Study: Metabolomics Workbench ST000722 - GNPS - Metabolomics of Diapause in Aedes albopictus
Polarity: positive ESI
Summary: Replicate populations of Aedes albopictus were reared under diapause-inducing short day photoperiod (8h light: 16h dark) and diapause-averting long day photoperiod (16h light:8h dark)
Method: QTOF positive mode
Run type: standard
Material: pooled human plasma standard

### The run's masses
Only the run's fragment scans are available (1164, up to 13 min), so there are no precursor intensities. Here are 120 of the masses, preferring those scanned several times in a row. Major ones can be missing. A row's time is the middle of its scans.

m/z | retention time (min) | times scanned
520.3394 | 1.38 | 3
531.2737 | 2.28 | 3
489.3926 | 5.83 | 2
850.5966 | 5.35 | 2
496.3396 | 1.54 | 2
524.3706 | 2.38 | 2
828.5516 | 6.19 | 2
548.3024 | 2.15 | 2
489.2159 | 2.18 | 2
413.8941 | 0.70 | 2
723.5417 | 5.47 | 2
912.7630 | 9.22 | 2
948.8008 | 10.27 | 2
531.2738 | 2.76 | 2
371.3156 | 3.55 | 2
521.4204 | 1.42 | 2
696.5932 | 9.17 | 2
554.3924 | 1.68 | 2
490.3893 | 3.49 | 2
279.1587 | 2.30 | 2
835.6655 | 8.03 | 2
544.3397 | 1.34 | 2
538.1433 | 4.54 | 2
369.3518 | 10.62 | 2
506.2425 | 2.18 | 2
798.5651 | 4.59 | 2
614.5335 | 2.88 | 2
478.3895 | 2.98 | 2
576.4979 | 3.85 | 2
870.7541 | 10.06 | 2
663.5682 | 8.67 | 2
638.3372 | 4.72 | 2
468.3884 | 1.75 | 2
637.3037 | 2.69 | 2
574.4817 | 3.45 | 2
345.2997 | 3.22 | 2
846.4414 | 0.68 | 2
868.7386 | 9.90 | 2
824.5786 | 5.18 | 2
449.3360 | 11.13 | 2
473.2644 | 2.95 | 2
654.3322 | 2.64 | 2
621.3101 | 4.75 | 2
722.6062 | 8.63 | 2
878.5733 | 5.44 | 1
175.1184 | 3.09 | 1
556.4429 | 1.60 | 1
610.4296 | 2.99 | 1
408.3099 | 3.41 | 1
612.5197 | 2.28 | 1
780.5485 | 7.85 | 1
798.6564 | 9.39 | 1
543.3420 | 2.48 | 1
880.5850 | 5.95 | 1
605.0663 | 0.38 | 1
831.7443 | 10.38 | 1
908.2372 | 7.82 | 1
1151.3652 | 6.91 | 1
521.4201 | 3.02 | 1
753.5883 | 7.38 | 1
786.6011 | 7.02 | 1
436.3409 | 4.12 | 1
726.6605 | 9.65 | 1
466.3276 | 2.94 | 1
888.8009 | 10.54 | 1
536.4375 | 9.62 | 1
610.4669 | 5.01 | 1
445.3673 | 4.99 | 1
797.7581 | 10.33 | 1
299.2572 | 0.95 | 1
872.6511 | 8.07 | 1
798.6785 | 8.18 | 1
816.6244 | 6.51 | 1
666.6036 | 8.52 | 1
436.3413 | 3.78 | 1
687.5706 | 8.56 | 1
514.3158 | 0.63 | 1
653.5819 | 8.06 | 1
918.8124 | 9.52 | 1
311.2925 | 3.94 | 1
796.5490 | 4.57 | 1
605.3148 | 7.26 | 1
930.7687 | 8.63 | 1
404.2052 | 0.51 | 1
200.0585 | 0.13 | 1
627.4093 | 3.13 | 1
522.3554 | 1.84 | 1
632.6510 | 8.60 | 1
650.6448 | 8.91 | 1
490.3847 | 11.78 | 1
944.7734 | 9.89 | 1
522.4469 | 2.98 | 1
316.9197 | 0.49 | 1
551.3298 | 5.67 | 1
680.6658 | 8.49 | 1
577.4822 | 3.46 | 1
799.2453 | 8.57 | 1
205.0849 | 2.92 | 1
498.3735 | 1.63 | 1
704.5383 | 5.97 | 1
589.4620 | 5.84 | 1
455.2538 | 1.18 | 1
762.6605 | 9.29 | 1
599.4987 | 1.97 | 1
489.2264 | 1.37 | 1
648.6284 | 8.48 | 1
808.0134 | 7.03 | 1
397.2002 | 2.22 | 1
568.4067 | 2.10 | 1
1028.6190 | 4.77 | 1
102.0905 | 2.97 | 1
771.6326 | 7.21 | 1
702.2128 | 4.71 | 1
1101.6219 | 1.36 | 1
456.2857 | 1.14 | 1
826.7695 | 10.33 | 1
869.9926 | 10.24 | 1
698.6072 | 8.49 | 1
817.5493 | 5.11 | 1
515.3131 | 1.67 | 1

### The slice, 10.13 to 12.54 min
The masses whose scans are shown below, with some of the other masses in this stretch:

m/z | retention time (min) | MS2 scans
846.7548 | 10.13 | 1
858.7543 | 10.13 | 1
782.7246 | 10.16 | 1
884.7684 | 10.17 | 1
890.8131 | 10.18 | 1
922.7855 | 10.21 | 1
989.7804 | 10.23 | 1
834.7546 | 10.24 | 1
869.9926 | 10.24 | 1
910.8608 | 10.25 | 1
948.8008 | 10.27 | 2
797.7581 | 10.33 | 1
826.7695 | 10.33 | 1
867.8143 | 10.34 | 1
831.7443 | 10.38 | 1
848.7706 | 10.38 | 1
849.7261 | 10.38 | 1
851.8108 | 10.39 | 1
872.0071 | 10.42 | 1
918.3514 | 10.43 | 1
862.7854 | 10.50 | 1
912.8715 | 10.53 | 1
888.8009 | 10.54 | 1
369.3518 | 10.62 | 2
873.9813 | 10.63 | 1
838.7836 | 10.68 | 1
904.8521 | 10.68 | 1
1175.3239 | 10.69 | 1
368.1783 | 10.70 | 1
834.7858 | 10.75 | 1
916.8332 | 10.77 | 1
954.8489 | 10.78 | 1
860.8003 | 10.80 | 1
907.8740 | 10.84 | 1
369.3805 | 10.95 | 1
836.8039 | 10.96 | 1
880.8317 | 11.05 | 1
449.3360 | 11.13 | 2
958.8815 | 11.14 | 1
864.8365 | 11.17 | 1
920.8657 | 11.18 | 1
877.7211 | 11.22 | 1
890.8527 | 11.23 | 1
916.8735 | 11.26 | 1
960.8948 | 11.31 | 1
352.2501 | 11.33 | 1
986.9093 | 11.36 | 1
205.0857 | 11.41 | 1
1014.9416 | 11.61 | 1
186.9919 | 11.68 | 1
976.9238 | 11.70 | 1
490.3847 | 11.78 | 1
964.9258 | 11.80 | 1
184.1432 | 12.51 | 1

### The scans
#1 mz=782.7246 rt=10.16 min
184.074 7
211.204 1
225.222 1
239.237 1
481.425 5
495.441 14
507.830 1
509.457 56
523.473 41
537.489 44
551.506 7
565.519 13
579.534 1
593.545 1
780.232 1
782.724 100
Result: triacylglycerol; TG 45:0; C48H92O6; [M+NH4]+.
Peak formulas, by exact mass:
m/z 481.425 C30H57O4+
m/z 495.441 C31H59O4+
m/z 509.457 C32H61O4+
m/z 523.473 C33H63O4+
m/z 537.489 C34H65O4+
m/z 551.506 C35H67O4+
m/z 565.519 C36H69O4+
m/z 782.724 C48H96NO6+ precursor

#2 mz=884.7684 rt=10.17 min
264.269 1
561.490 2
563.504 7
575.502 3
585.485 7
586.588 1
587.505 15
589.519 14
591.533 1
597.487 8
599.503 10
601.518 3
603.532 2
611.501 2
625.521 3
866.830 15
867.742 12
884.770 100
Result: Level 3: TG 53:5 | C56H98O6 | [M+NH4]+. Only the total of carbons and double bonds is known.
Peak formulas, by exact mass:
m/z 264.269 C18H34N+
m/z 561.490 C36H65O4+
m/z 563.504 C36H67O4+
m/z 575.502 C37H67O4+
m/z 585.485 C38H65O4+
m/z 586.588 C40H76NO+
m/z 587.505 C38H67O4+
m/z 589.519 C38H69O4+
m/z 591.533 C38H71O4+
m/z 597.487 C39H65O4+
m/z 599.503 C39H67O4+
m/z 601.518 C39H69O4+
m/z 603.532 C39H71O4+
m/z 611.501 C40H67O4+
m/z 625.521 C41H69O4+
m/z 867.742 C56H99O6+ loss of NH3
m/z 884.770 C56H102NO6+ precursor

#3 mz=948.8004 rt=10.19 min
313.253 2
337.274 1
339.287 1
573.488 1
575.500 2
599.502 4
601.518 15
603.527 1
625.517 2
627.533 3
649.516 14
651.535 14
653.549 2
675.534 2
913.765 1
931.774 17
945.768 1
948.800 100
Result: triacylglycerol; TG 58:8; C61H102O6; [M+NH4]+. Only the total of carbons and double bonds is known.
Peak formulas, by exact mass:
m/z 313.253 C22H33O+
m/z 337.274 C21H37O3+
m/z 339.287 C21H39O3+
m/z 573.488 C37H65O4+
m/z 575.500 C37H67O4+
m/z 599.502 C39H67O4+
m/z 601.518 C39H69O4+
m/z 625.517 C41H69O4+
m/z 627.533 C41H71O4+
m/z 649.516 C43H69O4+
m/z 651.535 C43H71O4+
m/z 653.549 C43H73O4+
m/z 675.534 C45H71O4+
m/z 913.765 C61H101O5+ loss of H2O + NH3
m/z 931.774 C61H103O6+ loss of NH3
m/z 948.800 C61H106NO6+ precursor

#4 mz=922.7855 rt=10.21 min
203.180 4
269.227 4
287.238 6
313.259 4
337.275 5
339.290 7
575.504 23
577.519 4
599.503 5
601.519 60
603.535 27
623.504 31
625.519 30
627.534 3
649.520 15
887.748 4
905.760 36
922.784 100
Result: [M+NH4]+ of TG 56:7, C59H100O6 (rule-based lipid annotation).
Peak formulas, by exact mass:
m/z 203.180 C15H23+
m/z 269.227 C20H29+
m/z 287.238 C20H31O+
m/z 337.275 C21H37O3+
m/z 339.290 C21H39O3+
m/z 575.504 C37H67O4+
m/z 577.519 C37H69O4+
m/z 599.503 C39H67O4+
m/z 601.519 C39H69O4+
m/z 603.535 C39H71O4+
m/z 623.504 C41H67O4+
m/z 625.519 C41H69O4+
m/z 627.534 C41H71O4+
m/z 649.520 C43H69O4+
m/z 887.748 C59H99O5+ loss of H2O + NH3
m/z 905.760 C59H101O6+ loss of NH3
m/z 922.784 C59H104NO6+ precursor

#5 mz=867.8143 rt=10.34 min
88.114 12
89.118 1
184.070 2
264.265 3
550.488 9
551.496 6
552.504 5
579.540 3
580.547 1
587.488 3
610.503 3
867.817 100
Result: Tentative composition C54H108NO6+. What was isolated is the M+1 isotope of that ion.

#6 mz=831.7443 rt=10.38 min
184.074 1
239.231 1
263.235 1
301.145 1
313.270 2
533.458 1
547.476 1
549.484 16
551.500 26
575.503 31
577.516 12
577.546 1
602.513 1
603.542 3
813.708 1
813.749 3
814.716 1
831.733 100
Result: C53H99O6+; most likely C53H98O6 as [M+H]+. No structure assigned. Confidence 0.97.
Peak formulas, by exact mass:
m/z 549.484 C35H65O4+
m/z 551.500 C35H67O4+
m/z 575.503 C37H67O4+
m/z 577.516 C37H69O4+
m/z 831.733 C53H99O6+ precursor

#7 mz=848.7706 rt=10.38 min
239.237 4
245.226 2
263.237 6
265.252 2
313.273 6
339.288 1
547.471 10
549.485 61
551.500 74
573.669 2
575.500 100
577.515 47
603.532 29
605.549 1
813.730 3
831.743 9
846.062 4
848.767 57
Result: Comes out with scan 6, and the two masses fit one molecule, C53H98O6, as [M+H]+ there and [M+NH4]+ here. Lipid: TG 50:2 (C53H98O6, [M+NH4]+). Only the total of carbons and double bonds is known.
Peak formulas, by exact mass:
m/z 239.237 C16H31O+
m/z 263.237 C18H31O+
m/z 313.273 C19H37O3+
m/z 547.471 C35H63O4+
m/z 549.485 C35H65O4+
m/z 551.500 C35H67O4+
m/z 575.500 C37H67O4+
m/z 577.515 C37H69O4+
m/z 603.532 C39H71O4+
m/z 831.743 C53H99O6+ loss of NH3
m/z 848.767 C53H102NO6+ precursor

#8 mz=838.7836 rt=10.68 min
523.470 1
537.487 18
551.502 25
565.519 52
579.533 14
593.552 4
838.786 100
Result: triacylglycerol; TG 49:0; C52H100O6; [M+NH4]+. Only the total of carbons and double bonds is known.
Peak formulas, by exact mass:
m/z 537.487 C34H65O4+
m/z 551.502 C35H67O4+
m/z 565.519 C36H69O4+
m/z 579.533 C37H71O4+
m/z 593.552 C38H73O4+
m/z 838.786 C52H104NO6+ precursor

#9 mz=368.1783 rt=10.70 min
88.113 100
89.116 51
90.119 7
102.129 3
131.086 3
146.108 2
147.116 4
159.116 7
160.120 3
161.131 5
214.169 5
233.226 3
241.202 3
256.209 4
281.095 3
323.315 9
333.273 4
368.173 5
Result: Small ions: 159.116 C12H15+, 88.113 C5H14N+. No formula scored well. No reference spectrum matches.

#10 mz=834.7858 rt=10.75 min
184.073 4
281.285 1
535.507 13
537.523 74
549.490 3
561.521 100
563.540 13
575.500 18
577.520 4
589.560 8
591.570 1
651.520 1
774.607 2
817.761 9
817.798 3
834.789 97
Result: C53H104NO5+; most likely C53H100O5 as [M+NH4]+. No structure assigned. Confidence 1.00. Class: Glycerolipids.
Peak formulas, by exact mass:
m/z 535.507 C35H67O3+
m/z 537.523 C35H69O3+
m/z 561.521 C37H69O3+
m/z 563.540 C37H71O3+
m/z 817.761 C53H101O5+ loss of NH3
m/z 834.789 C53H104NO5+ precursor

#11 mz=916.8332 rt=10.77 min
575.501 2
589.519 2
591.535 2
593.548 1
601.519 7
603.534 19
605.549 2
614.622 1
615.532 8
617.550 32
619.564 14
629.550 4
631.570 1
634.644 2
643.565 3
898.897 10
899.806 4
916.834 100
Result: [M+NH4]+ of TG 55:3, C58H106O6 (rule-based lipid annotation).
Peak formulas, by exact mass:
m/z 575.501 C37H67O4+
m/z 589.519 C38H69O4+
m/z 591.535 C38H71O4+
m/z 601.519 C39H69O4+
m/z 603.534 C39H71O4+
m/z 605.549 C39H73O4+
m/z 614.622 C42H80NO+
m/z 615.532 C40H71O4+
m/z 617.550 C40H73O4+
m/z 619.564 C40H75O4+
m/z 629.550 C41H73O4+
m/z 634.644 C42H84NO2+
m/z 643.565 C42H75O4+
m/z 899.806 C58H107O6+ loss of NH3
m/z 916.834 C58H110NO6+ precursor

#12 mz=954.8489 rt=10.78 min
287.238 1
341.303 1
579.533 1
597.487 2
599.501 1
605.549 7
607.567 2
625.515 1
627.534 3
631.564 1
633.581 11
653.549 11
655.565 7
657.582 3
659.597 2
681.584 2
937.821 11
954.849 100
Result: triacylglycerol; TG 58:5; C61H108O6; [M+NH4]+.
Peak formulas, by exact mass:
m/z 287.238 C20H31O+
m/z 341.303 C21H41O3+
m/z 579.533 C37H71O4+
m/z 597.487 C39H65O4+
m/z 599.501 C39H67O4+
m/z 605.549 C39H73O4+
m/z 607.567 C39H75O4+
m/z 625.515 C41H69O4+
m/z 627.534 C41H71O4+
m/z 631.564 C41H75O4+
m/z 633.581 C41H77O4+
m/z 653.549 C43H73O4+
m/z 655.565 C43H75O4+
m/z 657.582 C43H77O4+
m/z 659.597 C43H79O4+
m/z 681.584 C45H77O4+
m/z 937.821 C61H109O6+ loss of NH3
m/z 954.849 C61H112NO6+ precursor

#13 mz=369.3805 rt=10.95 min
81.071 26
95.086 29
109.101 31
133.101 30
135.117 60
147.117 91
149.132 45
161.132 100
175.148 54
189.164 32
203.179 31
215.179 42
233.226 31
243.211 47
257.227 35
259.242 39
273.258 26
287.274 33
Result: Small ions: 161.132 C12H17+, 149.132 C11H17+, 147.117 C11H15+, 135.117 C10H15+, 133.101 C10H13+, 109.101 C8H13+, 95.086 C7H11+. No formula scored well. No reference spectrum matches.

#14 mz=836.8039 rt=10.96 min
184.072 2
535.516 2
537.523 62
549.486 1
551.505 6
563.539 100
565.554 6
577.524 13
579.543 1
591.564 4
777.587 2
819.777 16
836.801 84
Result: Tentative composition C53H106NO5+.
Peak formulas, by exact mass:
m/z 537.523 C35H69O3+
m/z 551.505 C35H67O4+
m/z 563.539 C37H71O3+
m/z 565.554 C37H73O3+
m/z 819.777 C53H103O5+ loss of NH3
m/z 836.801 C53H106NO5+ precursor

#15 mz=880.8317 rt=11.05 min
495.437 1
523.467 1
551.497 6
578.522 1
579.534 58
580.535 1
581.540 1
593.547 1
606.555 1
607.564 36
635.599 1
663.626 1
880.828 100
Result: [M+NH4]+ of TG 52:0, C55H106O6 (rule-based lipid annotation). Only the total of carbons and double bonds is known.
Peak formulas, by exact mass:
m/z 579.534 C37H71O4+
m/z 607.564 C39H75O4+
m/z 880.828 C55H110NO6+ precursor

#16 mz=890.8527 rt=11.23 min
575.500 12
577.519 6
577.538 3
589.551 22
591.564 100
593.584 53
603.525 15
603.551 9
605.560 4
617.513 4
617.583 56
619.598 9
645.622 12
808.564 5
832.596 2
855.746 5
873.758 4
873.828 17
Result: Tentative composition C57H112NO5+. This ion alone may not settle the call. Confidence 0.57.
Peak formulas, by exact mass:
m/z 577.519 C37H69O4+
m/z 589.551 C39H73O3+
m/z 593.584 C39H77O3+
m/z 617.583 C41H77O3+
m/z 619.598 C41H79O3+
m/z 873.828 C57H109O5+ loss of NH3

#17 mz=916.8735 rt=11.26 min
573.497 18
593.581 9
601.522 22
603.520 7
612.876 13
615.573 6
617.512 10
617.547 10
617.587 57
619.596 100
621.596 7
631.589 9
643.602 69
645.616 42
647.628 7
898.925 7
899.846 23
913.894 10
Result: Tentative composition C59H114NO5+. A better scan would help confirm this. Confidence 0.90.
Peak formulas, by exact mass:
m/z 615.573 C41H75O3+
m/z 617.547 C40H73O4+
m/z 617.587 C41H77O3+
m/z 643.602 C43H79O3+
m/z 645.616 C43H81O3+
m/z 899.846 C59H111O5+ loss of NH3

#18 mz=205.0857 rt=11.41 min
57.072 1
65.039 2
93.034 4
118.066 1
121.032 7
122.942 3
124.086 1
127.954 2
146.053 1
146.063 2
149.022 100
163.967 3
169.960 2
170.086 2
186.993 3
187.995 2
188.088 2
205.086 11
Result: [M+H-H2O]+ of C12H14O4; probably Monobutyl phthalate, CCCCOC(=O)c1ccccc1C(=O)O or a near isomer. Confidence 0.83. Class: Benzene and substituted derivatives.
Ranked candidates for C12H14O4 [M+H-H2O]+:
Monobutyl phthalate, CCCCOC(=O)c1ccccc1C(=O)O (39%)
not listed (61%)
Peak formulas, by exact mass:
m/z 93.034 C6H5O+ loss of C6H8O2
m/z 149.022 C8H5O3+ loss of C4H8
m/z 205.086 C12H13O3+ precursor

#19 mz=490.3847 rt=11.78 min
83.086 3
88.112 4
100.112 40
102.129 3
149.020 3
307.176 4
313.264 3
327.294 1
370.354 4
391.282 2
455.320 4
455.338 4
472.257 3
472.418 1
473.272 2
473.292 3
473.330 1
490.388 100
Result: Small ions: 100.112 C6H14N+, 88.112 C5H14N+, 83.086 C6H11+. No formula scored well. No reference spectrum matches.

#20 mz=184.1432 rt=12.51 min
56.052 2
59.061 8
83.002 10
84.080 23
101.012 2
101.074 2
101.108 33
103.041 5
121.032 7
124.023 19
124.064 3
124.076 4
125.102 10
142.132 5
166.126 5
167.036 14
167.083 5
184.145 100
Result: Tentative composition C9H18N3O+. The call may need more than this one scan.

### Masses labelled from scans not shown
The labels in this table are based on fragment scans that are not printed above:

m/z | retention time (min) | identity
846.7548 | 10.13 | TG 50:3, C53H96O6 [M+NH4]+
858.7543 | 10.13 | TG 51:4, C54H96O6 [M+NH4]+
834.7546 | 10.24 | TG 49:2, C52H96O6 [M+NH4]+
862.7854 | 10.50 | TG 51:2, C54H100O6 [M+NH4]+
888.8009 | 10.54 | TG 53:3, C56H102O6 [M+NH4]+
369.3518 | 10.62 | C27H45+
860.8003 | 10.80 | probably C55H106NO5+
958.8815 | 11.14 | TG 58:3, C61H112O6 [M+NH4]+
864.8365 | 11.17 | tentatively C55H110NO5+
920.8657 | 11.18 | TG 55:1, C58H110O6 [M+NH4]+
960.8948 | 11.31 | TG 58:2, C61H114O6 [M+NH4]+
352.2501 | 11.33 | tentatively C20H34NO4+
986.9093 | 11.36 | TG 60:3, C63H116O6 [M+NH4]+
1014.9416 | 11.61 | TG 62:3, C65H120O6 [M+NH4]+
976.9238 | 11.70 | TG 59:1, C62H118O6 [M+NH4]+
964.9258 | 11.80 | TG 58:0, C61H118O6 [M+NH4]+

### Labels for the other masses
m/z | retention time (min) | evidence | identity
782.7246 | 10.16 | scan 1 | TG 45:0, C48H92O6 [M+NH4]+
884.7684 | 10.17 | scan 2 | TG 53:5, C56H98O6 [M+NH4]+
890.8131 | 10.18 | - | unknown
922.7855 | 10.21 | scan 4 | TG 56:7, C59H100O6 [M+NH4]+
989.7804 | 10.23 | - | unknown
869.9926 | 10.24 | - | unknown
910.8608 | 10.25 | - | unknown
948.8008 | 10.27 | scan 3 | TG 58:8, C61H102O6 [M+NH4]+
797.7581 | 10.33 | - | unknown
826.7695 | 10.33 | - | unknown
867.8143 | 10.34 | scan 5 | perhaps an isotope peak of C54H108NO6+
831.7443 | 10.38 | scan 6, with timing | probably [M+H]+ of the molecule that gives 848.7706 (TG 50:2)
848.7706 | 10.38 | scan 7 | TG 50:2, C53H98O6 [M+NH4]+
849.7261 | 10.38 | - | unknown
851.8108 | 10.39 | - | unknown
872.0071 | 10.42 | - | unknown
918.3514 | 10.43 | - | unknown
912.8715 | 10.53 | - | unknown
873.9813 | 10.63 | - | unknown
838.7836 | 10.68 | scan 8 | TG 49:0, C52H100O6 [M+NH4]+
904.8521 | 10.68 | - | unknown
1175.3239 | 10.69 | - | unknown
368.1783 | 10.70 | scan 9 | unknown
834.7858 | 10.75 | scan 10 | probably C53H100O5 [M+NH4]+
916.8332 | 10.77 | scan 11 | TG 55:3, C58H106O6 [M+NH4]+
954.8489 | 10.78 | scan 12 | TG 58:5, C61H108O6 [M+NH4]+
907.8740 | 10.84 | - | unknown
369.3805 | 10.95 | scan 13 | unknown
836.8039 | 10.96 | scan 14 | tentatively C53H106NO5+
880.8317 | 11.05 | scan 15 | TG 52:0, C55H106O6 [M+NH4]+
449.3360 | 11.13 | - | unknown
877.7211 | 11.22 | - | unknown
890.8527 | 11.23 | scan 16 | tentatively C57H112NO5+
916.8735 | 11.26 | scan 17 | tentatively C59H114NO5+
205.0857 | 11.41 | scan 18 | likely Monobutyl phthalate or an isomer, C12H14O4 [M+H-H2O]+, usually a lab contaminant
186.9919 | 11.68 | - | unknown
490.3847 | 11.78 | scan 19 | unknown
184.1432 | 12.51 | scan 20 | tentatively C9H18N3O+

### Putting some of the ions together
- At 10.38 min, 2 masses probably come from one molecule, TG 50:2 (C53H98O6): 848.7706 [M+NH4]+ and 831.7443 [M+H]+.